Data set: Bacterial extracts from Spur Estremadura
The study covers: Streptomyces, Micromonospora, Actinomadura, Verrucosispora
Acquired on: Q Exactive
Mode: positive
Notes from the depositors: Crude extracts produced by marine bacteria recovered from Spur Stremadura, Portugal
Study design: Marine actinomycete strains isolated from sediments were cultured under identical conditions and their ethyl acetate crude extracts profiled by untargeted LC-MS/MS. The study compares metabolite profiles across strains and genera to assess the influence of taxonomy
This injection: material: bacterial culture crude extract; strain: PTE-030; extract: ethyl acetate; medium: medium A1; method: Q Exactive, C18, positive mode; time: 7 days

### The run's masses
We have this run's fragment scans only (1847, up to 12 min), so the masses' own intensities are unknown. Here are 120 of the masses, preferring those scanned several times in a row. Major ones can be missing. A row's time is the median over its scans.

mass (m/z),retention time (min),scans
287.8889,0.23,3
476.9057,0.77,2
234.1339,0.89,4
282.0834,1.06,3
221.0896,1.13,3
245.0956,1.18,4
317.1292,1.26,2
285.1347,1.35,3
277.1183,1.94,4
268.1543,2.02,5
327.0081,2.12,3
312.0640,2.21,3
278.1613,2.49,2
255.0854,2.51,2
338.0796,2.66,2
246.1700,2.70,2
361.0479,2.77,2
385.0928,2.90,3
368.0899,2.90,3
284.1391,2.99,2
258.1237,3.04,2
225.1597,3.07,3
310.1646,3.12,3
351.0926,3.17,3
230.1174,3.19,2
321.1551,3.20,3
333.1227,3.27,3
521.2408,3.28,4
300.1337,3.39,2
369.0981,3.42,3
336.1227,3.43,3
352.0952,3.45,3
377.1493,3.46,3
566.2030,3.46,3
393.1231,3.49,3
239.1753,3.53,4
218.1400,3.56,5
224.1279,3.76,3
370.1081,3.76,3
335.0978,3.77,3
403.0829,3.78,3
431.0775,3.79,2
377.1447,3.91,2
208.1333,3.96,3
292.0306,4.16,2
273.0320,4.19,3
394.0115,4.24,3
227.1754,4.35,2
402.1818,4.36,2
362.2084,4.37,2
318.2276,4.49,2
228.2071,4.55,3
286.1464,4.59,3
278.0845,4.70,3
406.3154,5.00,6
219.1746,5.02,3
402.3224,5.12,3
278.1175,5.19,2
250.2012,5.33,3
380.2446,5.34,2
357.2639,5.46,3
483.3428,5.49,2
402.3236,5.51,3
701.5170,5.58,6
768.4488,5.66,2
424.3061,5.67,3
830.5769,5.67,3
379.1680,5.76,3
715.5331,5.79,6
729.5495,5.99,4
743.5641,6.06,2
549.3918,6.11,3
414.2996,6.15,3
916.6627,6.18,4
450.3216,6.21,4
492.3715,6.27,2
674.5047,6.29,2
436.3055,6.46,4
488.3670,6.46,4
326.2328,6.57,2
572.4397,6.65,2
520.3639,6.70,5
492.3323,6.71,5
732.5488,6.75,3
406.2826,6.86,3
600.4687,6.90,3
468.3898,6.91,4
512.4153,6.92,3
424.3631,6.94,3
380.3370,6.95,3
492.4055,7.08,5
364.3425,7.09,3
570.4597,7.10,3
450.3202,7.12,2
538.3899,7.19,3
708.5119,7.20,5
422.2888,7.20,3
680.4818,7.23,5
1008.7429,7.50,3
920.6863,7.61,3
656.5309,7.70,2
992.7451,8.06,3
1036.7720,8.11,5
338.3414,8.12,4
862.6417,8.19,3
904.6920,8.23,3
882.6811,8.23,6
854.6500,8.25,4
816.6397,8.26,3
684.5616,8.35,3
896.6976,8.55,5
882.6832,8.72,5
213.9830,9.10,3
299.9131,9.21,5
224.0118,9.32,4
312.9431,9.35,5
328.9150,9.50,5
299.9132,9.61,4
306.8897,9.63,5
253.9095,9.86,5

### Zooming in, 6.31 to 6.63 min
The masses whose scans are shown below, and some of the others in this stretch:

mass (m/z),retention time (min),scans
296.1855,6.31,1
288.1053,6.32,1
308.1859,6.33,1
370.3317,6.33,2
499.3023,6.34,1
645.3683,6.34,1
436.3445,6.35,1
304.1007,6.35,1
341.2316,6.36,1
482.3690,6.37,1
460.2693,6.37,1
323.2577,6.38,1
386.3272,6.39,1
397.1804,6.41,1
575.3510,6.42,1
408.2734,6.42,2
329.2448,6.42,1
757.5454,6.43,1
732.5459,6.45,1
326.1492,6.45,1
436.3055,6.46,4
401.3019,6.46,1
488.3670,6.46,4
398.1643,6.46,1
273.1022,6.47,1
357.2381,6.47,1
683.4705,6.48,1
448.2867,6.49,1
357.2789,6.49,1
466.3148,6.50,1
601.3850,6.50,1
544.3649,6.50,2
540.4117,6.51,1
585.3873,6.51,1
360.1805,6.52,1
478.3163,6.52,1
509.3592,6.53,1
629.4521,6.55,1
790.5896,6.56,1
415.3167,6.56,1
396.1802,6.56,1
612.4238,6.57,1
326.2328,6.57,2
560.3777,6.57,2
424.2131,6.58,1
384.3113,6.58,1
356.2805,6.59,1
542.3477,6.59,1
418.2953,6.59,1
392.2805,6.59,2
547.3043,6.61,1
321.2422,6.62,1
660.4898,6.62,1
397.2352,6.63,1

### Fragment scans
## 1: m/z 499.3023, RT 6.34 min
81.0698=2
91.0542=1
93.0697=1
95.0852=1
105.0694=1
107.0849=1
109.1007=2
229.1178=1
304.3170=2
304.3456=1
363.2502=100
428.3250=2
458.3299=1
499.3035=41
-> Tentative composition C28H44NaO6+.
Peak assignments:
- 363.2502 C20H36NaO4+ loss of C8H8O2
- 499.3035 C28H44NaO6+ (precursor)

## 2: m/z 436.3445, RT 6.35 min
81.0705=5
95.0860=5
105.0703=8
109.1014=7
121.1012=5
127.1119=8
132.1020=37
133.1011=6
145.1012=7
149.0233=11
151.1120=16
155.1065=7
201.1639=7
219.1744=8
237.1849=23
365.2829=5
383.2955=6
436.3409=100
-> Tentative composition C26H46NO4+. This scan alone may not settle the call.
Peak assignments:
- 81.0705 C6H9+
- 95.0860 C7H11+
- 105.0703 C8H9+
- 109.1014 C8H13+
- 121.1012 C9H13+
- 127.1119 C8H15O+
- 133.1011 C10H13+
- 145.1012 C11H13+
- 149.0233 C8H5O3+
- 151.1120 C10H15O+
- 155.1065 C9H15O2+
- 201.1639 C15H21+
- 219.1744 C15H23O+
- 237.1849 C15H25O2+ loss of C11H21NO2
- 365.2829 C26H37O+
- 383.2955 C26H39O2+ loss of 2 H2O + NH3
- 436.3409 C26H46NO4+ (precursor)

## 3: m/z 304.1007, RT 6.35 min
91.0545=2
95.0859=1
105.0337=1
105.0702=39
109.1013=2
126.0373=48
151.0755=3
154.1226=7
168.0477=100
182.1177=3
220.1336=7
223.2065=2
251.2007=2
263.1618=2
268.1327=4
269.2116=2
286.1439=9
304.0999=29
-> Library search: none. Formula candidates: C16H18NO3S+, score 0.68. If right, neutral C16H17NO3S, [M+H]+. If C16H18NO3S+: assigned product ions: 168.0477 C8H10NOS+, 126.0373 C6H8NS+, 105.0702 C8H9+.

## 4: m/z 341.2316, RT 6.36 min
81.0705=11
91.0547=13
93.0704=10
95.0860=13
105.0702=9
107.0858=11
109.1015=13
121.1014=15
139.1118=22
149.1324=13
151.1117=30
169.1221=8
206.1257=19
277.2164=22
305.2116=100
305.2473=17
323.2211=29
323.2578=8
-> Composition C19H33O5+; not identified further.
Peak assignments:
- 81.0705 C6H9+
- 91.0547 C7H7+
- 93.0704 C7H9+
- 95.0860 C7H11+
- 105.0702 C8H9+
- 107.0858 C8H11+
- 109.1015 C8H13+
- 121.1014 C9H13+
- 139.1118 C9H15O+
- 149.1324 C11H17+ loss of C8H16O5
- 151.1117 C10H15O+ loss of C9H18O4
- 169.1221 C10H17O2+ loss of C9H16O3
- 277.2164 C18H29O2+ loss of CH2O2 + H2O
- 305.2116 C19H29O3+ loss of 2 H2O
- 323.2211 C19H31O4+ loss of H2O

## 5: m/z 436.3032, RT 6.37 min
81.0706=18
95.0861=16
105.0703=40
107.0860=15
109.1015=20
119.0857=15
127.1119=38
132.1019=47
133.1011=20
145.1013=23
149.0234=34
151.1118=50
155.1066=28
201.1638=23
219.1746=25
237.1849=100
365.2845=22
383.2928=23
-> Composition C25H42NO5+; not identified further.
Peak assignments:
- 81.0706 C6H9+
- 95.0861 C7H11+
- 105.0703 C8H9+
- 107.0860 C8H11+
- 109.1015 C8H13+
- 119.0857 C9H11+
- 127.1119 C8H15O+
- 132.1019 C6H14NO2+
- 133.1011 C10H13+
- 145.1013 C11H13+
- 149.0234 C8H5O3+
- 151.1118 C10H15O+
- 155.1066 C9H15O2+
- 201.1638 C15H21+
- 219.1746 C15H23O+
- 237.1849 C15H25O2+ loss of C10H17NO3

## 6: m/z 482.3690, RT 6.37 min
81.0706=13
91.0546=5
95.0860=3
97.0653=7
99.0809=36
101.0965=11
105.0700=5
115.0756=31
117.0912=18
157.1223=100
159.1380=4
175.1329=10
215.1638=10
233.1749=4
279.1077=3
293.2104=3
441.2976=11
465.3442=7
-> C24H52NO8+; most likely C24H48O8 as [M+NH4]+. No structure assigned.
Peak assignments:
- 81.0706 C6H9+
- 91.0546 C7H7+
- 97.0653 C6H9O+
- 99.0809 C6H11O+
- 101.0965 C6H13O+
- 105.0700 C8H9+
- 115.0756 C6H11O2+
- 117.0912 C6H13O2+
- 157.1223 C9H17O2+
- 175.1329 C9H19O3+
- 215.1638 C12H23O3+
- 233.1749 C12H25O4+
- 465.3442 C24H49O8+ loss of NH3

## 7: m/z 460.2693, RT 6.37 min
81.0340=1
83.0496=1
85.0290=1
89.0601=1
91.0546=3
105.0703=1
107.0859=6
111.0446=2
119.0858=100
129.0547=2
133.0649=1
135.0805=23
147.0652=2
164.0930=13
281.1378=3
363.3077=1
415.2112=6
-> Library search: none. Formula candidates: C26H38NO6+, score 0.80. If C26H38NO6+: peaks explained: 415.2112 C24H31O6+, 135.0805 C9H11O+, 119.0858 C9H11+, 107.0859 C8H11+.

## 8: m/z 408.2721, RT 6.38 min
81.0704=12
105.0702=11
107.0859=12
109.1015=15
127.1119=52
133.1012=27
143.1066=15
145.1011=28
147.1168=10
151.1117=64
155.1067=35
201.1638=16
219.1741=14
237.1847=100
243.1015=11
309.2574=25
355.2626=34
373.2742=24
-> Tentative composition C23H38NO5+.
Peak assignments:
- 81.0704 C6H9+
- 105.0702 C8H9+
- 107.0859 C8H11+
- 109.1015 C8H13+
- 127.1119 C8H15O+
- 133.1012 C10H13+
- 143.1066 C8H15O2+
- 145.1011 C11H13+
- 147.1168 C11H15+
- 151.1117 C10H15O+
- 155.1067 C9H15O2+
- 201.1638 C15H21+
- 219.1741 C15H23O+ loss of C8H15NO4
- 237.1847 C15H25O2+ loss of C8H13NO3

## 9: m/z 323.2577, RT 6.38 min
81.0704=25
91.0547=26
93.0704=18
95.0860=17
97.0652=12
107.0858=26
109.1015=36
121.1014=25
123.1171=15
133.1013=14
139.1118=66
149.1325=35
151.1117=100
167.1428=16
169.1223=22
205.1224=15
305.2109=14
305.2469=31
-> Composition C20H35O3+; not identified further.
Peak assignments:
- 81.0704 C6H9+
- 91.0547 C7H7+
- 93.0704 C7H9+
- 95.0860 C7H11+
- 97.0652 C6H9O+
- 107.0858 C8H11+
- 109.1015 C8H13+
- 121.1014 C9H13+
- 123.1171 C9H15+
- 133.1013 C10H13+ loss of C10H22O3
- 139.1118 C9H15O+ loss of C11H20O2
- 149.1325 C11H17+ loss of C9H18O3
- 151.1117 C10H15O+ loss of C10H20O2
- 167.1428 C11H19O+ loss of C9H16O2
- 169.1223 C10H17O2+ loss of C10H18O
- 305.2469 C20H33O2+ loss of H2O

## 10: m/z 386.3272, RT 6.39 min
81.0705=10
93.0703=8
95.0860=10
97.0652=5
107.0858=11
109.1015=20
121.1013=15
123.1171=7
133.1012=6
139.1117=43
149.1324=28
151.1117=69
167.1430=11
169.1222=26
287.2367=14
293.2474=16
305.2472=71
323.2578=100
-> Tentative composition C22H44NO4+.
Peak assignments:
- 81.0705 C6H9+
- 93.0703 C7H9+
- 95.0860 C7H11+
- 97.0652 C6H9O+
- 107.0858 C8H11+
- 109.1015 C8H13+
- 121.1013 C9H13+
- 123.1171 C9H15+
- 133.1012 C10H13+
- 139.1117 C9H15O+
- 149.1324 C11H17+
- 151.1117 C10H15O+
- 167.1430 C11H19O+
- 169.1222 C10H17O2+
- 287.2367 C20H31O+
- 293.2474 C19H33O2+
- 305.2472 C20H33O2+
- 323.2578 C20H35O3+

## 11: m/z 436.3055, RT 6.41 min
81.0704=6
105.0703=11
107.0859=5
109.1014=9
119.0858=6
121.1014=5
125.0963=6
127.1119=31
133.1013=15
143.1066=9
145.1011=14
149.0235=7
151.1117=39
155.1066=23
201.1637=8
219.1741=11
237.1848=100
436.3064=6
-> Composition C25H42NO5+; not identified further.
Peak assignments:
- 81.0704 C6H9+
- 105.0703 C8H9+
- 107.0859 C8H11+
- 109.1014 C8H13+
- 119.0858 C9H11+
- 121.1014 C9H13+
- 125.0963 C8H13O+
- 127.1119 C8H15O+
- 133.1013 C10H13+
- 143.1066 C8H15O2+
- 145.1011 C11H13+
- 149.0235 C8H5O3+
- 151.1117 C10H15O+
- 155.1066 C9H15O2+
- 201.1637 C15H21+
- 219.1741 C15H23O+
- 237.1848 C15H25O2+ loss of C10H17NO3
- 436.3064 C25H42NO5+ (precursor)

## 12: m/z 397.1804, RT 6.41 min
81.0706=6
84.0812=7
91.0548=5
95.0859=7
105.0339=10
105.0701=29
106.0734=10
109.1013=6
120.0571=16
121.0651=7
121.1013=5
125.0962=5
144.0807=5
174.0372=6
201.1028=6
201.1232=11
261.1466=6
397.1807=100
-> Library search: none. Formula candidates: C15H29N2O10+, score 0.10. Low-mass fragments fit 144.0807 C10H10N+, 125.0962 C8H13O+, 121.1013 C9H13+, 121.0651 C8H9O+, 109.1013 C8H13+, 105.0701 C8H9+, 95.0859 C7H11+, 91.0548 C7H7+, 84.0812 C5H10N+, 81.0706 C6H9+.

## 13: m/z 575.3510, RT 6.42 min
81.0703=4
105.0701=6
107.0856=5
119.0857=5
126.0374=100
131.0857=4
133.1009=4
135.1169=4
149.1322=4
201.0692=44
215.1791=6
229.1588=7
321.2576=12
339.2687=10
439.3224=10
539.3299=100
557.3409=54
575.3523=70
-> C32H51N2O5S+; most likely C32H50N2O5S as [M+H]+. No structure assigned. Class: Steroids and steroid derivatives.
Peak assignments:
- 105.0701 C8H9+
- 107.0856 C8H11+
- 119.0857 C9H11+
- 126.0374 C6H8NS+
- 133.1009 C10H13+
- 135.1169 C10H15+
- 215.1791 C16H23+
- 229.1588 C16H21O+
- 339.2687 C24H35O+
- 539.3299 C32H47N2O3S+ loss of 2 H2O
- 557.3409 C32H49N2O4S+ loss of H2O
- 575.3523 C32H51N2O5S+ (precursor)
Possible structures for C32H50N2O5S [M+H]+ (probability):
- Cc1ncsc1CCOC(=O)CNC(=O)CCC(C)C1CCC2C3CCC4CC(O)CCC4(C)C3CC(O)C12C (in silico), p=0.14
- CC(CCC(=O)NCCc1ccc(S(N)(=O)=O)cc1)C1CCC2C3CCC4CC(O)CCC4(C)C3CC(O)C12C, p=0.11
- COC(=O)c1nc(NC(=O)CCC(C)C2CCC3C4CCC5CC(O)CCC5(C)C4CC(O)C23C)sc1C(C)C, p=0.04
- CC(CCC(=O)NCCc1ccc(S(N)(=O)=O)cc1)C1CCC2C3C(O)CC4CC(O)CCC4(C)C3CCC12C, p=0.03
- not listed, p=0.68

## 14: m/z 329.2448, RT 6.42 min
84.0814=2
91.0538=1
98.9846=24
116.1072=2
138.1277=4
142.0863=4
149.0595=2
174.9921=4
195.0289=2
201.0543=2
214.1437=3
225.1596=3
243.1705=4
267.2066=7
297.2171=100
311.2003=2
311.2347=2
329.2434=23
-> Composition C17H33N2O4+; not identified further.
Peak assignments:
- 138.1277 C9H16N+ loss of C8H17NO4
- 267.2066 C15H27N2O2+ loss of C2H6O2
- 297.2171 C16H29N2O3+ loss of CH4O
- 329.2434 C17H33N2O4+ (precursor)

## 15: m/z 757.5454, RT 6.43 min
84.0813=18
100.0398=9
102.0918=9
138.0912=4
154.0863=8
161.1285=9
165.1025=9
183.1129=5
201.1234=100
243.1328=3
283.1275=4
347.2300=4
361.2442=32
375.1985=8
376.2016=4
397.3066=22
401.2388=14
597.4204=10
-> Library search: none. Formula: undetermined. Low-mass fragments fit 165.1025 C9H13N2O+, 161.1285 C7H17N2O2+, 154.0863 C8H12NO2+, 102.0918 C5H12NO+, 100.0398 C4H6NO2+, 84.0813 C5H10N+.

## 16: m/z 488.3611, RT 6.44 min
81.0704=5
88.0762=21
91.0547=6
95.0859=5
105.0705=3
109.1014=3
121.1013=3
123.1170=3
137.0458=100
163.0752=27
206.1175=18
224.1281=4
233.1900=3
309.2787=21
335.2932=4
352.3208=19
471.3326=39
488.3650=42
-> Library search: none. Formula: undetermined. Low-mass fragments fit 137.0458 C5H5N4O+, 95.0859 C7H11+, 91.0547 C7H7+, 88.0762 C4H10NO+, 81.0704 C6H9+.

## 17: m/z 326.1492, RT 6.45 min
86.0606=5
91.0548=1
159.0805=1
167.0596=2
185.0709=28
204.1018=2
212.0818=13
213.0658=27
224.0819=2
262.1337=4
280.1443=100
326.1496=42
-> C18H20N3O3+; most likely C18H19N3O3 as [M+H]+. No structure assigned.
Peak assignments:
- 86.0606 C4H8NO+
- 185.0709 C11H9N2O+ loss of C7H11NO2
- 212.0818 C12H10N3O+ loss of C6H10O2
- 213.0658 C12H9N2O2+ loss of C6H11NO
- 262.1337 C17H16N3+ loss of CH2O2 + H2O
- 280.1443 C17H18N3O+ loss of CH2O2
- 326.1496 C18H20N3O3+ (precursor)
Possible structures for C18H19N3O3 [M+H]+ (probability):
- CCC(C)C(NC(=O)c1cc2c(cn1)[nH]c1ccccc12)C(=O)O, p=0.05
- CC(C)CC(NC(=O)c1nccc2c1[nH]c1ccccc12)C(=O)O (in silico), p=0.04
- CC(C)CC(NC(=O)c1cc2c(cn1)[nH]c1ccccc12)C(=O)O, p=0.03
- not listed, p=0.88

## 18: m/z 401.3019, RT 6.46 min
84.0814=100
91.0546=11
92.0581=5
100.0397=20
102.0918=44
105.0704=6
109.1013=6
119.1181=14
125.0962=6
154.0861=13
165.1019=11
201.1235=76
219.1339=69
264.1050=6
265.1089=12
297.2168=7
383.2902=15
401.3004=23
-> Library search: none. Formula candidates: C21H41N2O5+, score 0.85. If right, neutral C21H40N2O5, [M+H]+. If C21H41N2O5+: peaks explained: 383.2902 C21H39N2O4+, 297.2168 C16H29N2O3+, 219.1339 C9H19N2O4+, 201.1235 C9H17N2O3+, 165.1019 C9H13N2O+, 154.0861 C8H12NO2+, 125.0962 C8H13O+, 119.1181 C5H15N2O+, 109.1013 C8H13+, 105.0704 C8H9+, 102.0918 C5H12NO+, 100.0397 C4H6NO2+, 91.0546 C7H7+, 84.0814 C5H10N+. Losses from the precursor: H2O to 383.2902.

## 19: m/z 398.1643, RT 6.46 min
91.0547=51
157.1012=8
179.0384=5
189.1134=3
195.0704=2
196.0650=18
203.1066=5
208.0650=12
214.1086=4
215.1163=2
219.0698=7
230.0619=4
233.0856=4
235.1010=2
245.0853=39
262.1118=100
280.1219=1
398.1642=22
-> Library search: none. Formula: undetermined. Low-mass fragments fit 157.1012 C12H13+, 91.0547 C7H7+.

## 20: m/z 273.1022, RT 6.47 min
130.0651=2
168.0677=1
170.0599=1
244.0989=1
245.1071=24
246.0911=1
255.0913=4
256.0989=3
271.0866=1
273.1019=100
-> C18H13N2O+; most likely C18H12N2O as [M+H]+. No structure assigned.
Peak assignments:
- 130.0651 C9H8N+ loss of C9H5NO
- 170.0599 C11H8NO+ loss of C7H5N
- 245.1071 C17H13N2+ loss of CO
- 255.0913 C18H11N2+ loss of H2O
- 256.0989 C18H12N2+•
- 273.1019 C18H13N2O+ (precursor)
Possible structures for C18H12N2O [M+H]+ (probability):
- 5,7-dihydroindolo[2,3-b]carbazol-6-ol, Oc1c2[nH]c3ccccc3c2cc2c1[nH]c1ccccc12, p=0.17
- O=C1C2=C3Nc4ccccc4C3C=CN2c2ccccc21, p=0.13
- Oc1c2[nH]c3ccccc3c2cc2[nH]c3ccccc3c12 (in silico), p=0.03
- not listed, p=0.67

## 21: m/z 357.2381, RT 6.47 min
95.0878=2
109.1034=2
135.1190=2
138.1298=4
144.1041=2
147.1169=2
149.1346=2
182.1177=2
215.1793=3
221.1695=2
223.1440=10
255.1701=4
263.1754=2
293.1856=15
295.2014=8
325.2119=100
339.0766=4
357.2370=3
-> C18H33N2O5+; most likely C18H32N2O5 as [M+H]+. No structure assigned.
Peak assignments:
- 223.1440 C12H19N2O2+ loss of C6H14O3
- 255.1701 C13H23N2O3+ loss of C5H10O2
- 293.1856 C16H25N2O3+
- 295.2014 C16H27N2O3+ loss of C2H6O2
- 325.2119 C17H29N2O4+ loss of CH4O
- 357.2370 C18H33N2O5+ (precursor)

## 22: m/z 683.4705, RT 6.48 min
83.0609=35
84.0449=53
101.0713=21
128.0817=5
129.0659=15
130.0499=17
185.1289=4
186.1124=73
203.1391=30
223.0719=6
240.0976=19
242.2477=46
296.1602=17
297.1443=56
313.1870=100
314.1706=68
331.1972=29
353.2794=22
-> Tentative composition C34H63N6O8+.
Peak assignments:
- 83.0609 C4H7N2+
- 84.0449 C4H6NO+
- 101.0713 C4H9N2O+
- 128.0817 C5H10N3O+
- 129.0659 C5H9N2O2+
- 130.0499 C5H8NO3+
- 185.1289 C9H17N2O2+
- 186.1124 C9H16NO3+
- 203.1391 C9H19N2O3+
- 240.0976 C10H14N3O4+
- 242.2477 C15H32NO+
- 296.1602 C14H22N3O4+
- 314.1706 C14H24N3O5+
- 331.1972 C14H27N4O5+
- 353.2794 C20H37N2O3+

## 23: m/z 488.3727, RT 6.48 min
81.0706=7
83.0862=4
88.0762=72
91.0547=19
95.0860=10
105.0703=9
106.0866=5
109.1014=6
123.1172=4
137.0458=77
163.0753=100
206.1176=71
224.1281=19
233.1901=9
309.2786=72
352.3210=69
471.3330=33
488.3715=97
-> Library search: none. Formula: undetermined. Low-mass fragments fit 137.0458 C5H5N4O+, 109.1014 C8H13+, 105.0703 C8H9+, 95.0860 C7H11+, 91.0547 C7H7+, 88.0762 C4H10NO+, 81.0706 C6H9+.

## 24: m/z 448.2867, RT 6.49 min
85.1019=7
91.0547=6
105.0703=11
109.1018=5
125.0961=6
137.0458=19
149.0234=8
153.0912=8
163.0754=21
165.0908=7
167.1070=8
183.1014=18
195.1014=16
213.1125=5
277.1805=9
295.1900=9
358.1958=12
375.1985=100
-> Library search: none. Formula: undetermined. Low-mass fragments fit 125.0961 C8H13O+, 109.1018 C8H13+, 105.0703 C8H9+, 91.0547 C7H7+, 85.1019 C6H13+.

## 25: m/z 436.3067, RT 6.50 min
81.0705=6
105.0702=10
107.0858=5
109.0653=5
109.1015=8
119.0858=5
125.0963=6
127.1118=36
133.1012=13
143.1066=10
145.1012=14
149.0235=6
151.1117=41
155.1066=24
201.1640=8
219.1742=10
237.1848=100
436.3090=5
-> Composition C25H42NO5+; not identified further.
Peak assignments:
- 81.0705 C6H9+
- 105.0702 C8H9+
- 107.0858 C8H11+
- 109.0653 C7H9O+
- 109.1015 C8H13+
- 119.0858 C9H11+
- 125.0963 C8H13O+
- 127.1118 C8H15O+
- 133.1012 C10H13+
- 143.1066 C8H15O2+
- 145.1012 C11H13+
- 149.0235 C8H5O3+
- 151.1117 C10H15O+
- 155.1066 C9H15O2+
- 201.1640 C15H21+
- 219.1742 C15H23O+
- 237.1848 C15H25O2+ loss of C10H17NO3
- 436.3090 C25H42NO5+ (precursor)

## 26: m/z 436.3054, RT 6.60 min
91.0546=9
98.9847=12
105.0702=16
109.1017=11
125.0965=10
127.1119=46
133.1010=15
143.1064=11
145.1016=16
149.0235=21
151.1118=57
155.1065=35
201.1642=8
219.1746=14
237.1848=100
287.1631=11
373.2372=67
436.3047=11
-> Composition C25H42NO5+; not identified further.
Peak assignments:
- 91.0546 C7H7+
- 105.0702 C8H9+
- 109.1017 C8H13+
- 125.0965 C8H13O+
- 127.1119 C8H15O+
- 133.1010 C10H13+
- 143.1064 C8H15O2+
- 145.1016 C11H13+
- 149.0235 C8H5O3+
- 151.1118 C10H15O+
- 155.1065 C9H15O2+
- 201.1642 C15H21+
- 219.1746 C15H23O+
- 237.1848 C15H25O2+ loss of C10H17NO3
- 373.2372 C23H33O4+
- 436.3047 C25H42NO5+ (precursor)

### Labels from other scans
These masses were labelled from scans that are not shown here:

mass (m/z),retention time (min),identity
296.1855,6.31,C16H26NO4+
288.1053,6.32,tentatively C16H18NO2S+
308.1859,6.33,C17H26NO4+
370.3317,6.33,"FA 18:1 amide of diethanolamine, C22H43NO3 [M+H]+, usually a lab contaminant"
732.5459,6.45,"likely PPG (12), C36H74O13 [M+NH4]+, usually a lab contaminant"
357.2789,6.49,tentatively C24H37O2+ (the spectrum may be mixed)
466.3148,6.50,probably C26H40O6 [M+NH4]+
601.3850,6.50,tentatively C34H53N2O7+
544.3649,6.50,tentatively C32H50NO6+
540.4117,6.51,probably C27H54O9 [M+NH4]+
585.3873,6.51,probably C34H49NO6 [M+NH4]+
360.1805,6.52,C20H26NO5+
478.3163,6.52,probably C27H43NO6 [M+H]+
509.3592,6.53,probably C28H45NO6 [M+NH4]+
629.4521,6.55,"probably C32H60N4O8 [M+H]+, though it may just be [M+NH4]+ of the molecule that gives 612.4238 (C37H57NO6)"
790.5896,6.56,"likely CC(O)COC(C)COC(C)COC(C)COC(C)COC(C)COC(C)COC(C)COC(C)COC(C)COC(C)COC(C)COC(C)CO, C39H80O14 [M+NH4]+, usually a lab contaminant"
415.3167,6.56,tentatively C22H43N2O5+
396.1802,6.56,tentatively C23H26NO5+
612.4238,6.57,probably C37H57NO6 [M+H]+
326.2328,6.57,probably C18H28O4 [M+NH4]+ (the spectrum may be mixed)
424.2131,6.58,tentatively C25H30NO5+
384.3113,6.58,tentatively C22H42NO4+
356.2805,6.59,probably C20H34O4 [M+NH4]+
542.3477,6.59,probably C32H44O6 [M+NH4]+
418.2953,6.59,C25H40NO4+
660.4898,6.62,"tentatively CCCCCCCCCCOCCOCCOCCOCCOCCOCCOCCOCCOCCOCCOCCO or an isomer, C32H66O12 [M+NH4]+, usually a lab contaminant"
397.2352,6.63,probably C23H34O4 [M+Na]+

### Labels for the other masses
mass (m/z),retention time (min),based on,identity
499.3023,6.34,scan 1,tentatively C28H44NaO6+
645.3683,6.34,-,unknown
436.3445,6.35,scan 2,tentatively C26H46NO4+
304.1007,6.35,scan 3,unknown
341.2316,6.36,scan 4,C19H33O5+
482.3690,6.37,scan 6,probably C24H48O8 [M+NH4]+
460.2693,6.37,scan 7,unknown
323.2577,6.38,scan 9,C20H35O3+
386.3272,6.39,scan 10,tentatively C22H44NO4+
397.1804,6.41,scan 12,unknown
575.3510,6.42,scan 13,probably C32H50N2O5S [M+H]+
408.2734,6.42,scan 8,tentatively C23H38NO5+
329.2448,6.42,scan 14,C17H33N2O4+
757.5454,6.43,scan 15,unknown
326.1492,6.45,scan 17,probably C18H19N3O3 [M+H]+
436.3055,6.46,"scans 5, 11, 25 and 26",C25H42NO5+
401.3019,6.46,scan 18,unknown
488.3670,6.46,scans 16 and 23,unknown
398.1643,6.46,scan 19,unknown
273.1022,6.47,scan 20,probably C18H12N2O [M+H]+
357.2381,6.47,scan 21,probably C18H32N2O5 [M+H]+
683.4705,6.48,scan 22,tentatively C34H63N6O8+
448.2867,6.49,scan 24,unknown
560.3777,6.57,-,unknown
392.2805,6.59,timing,probably [M+NH4]+ of the molecule that gives 397.2352 (C23H34O4)
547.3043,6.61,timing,probably [M+Na]+ of the molecule that gives 542.3477 (C32H44O6)
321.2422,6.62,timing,probably [M+H-H2O]+ of the molecule that gives 356.2805 (C20H34O4)

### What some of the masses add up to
- At 6.59 min, 2 masses probably come from one molecule, C20H34O4: 356.2805 [M+NH4]+ and 321.2422 [M+H-H2O]+.
- At 6.59 min, 2 masses probably come from one molecule, C32H44O6: 542.3477 [M+NH4]+ and 547.3043 [M+Na]+.
- At 6.63 min, 2 masses probably come from one molecule, C23H34O4: 397.2352 [M+Na]+ and 392.2805 [M+NH4]+.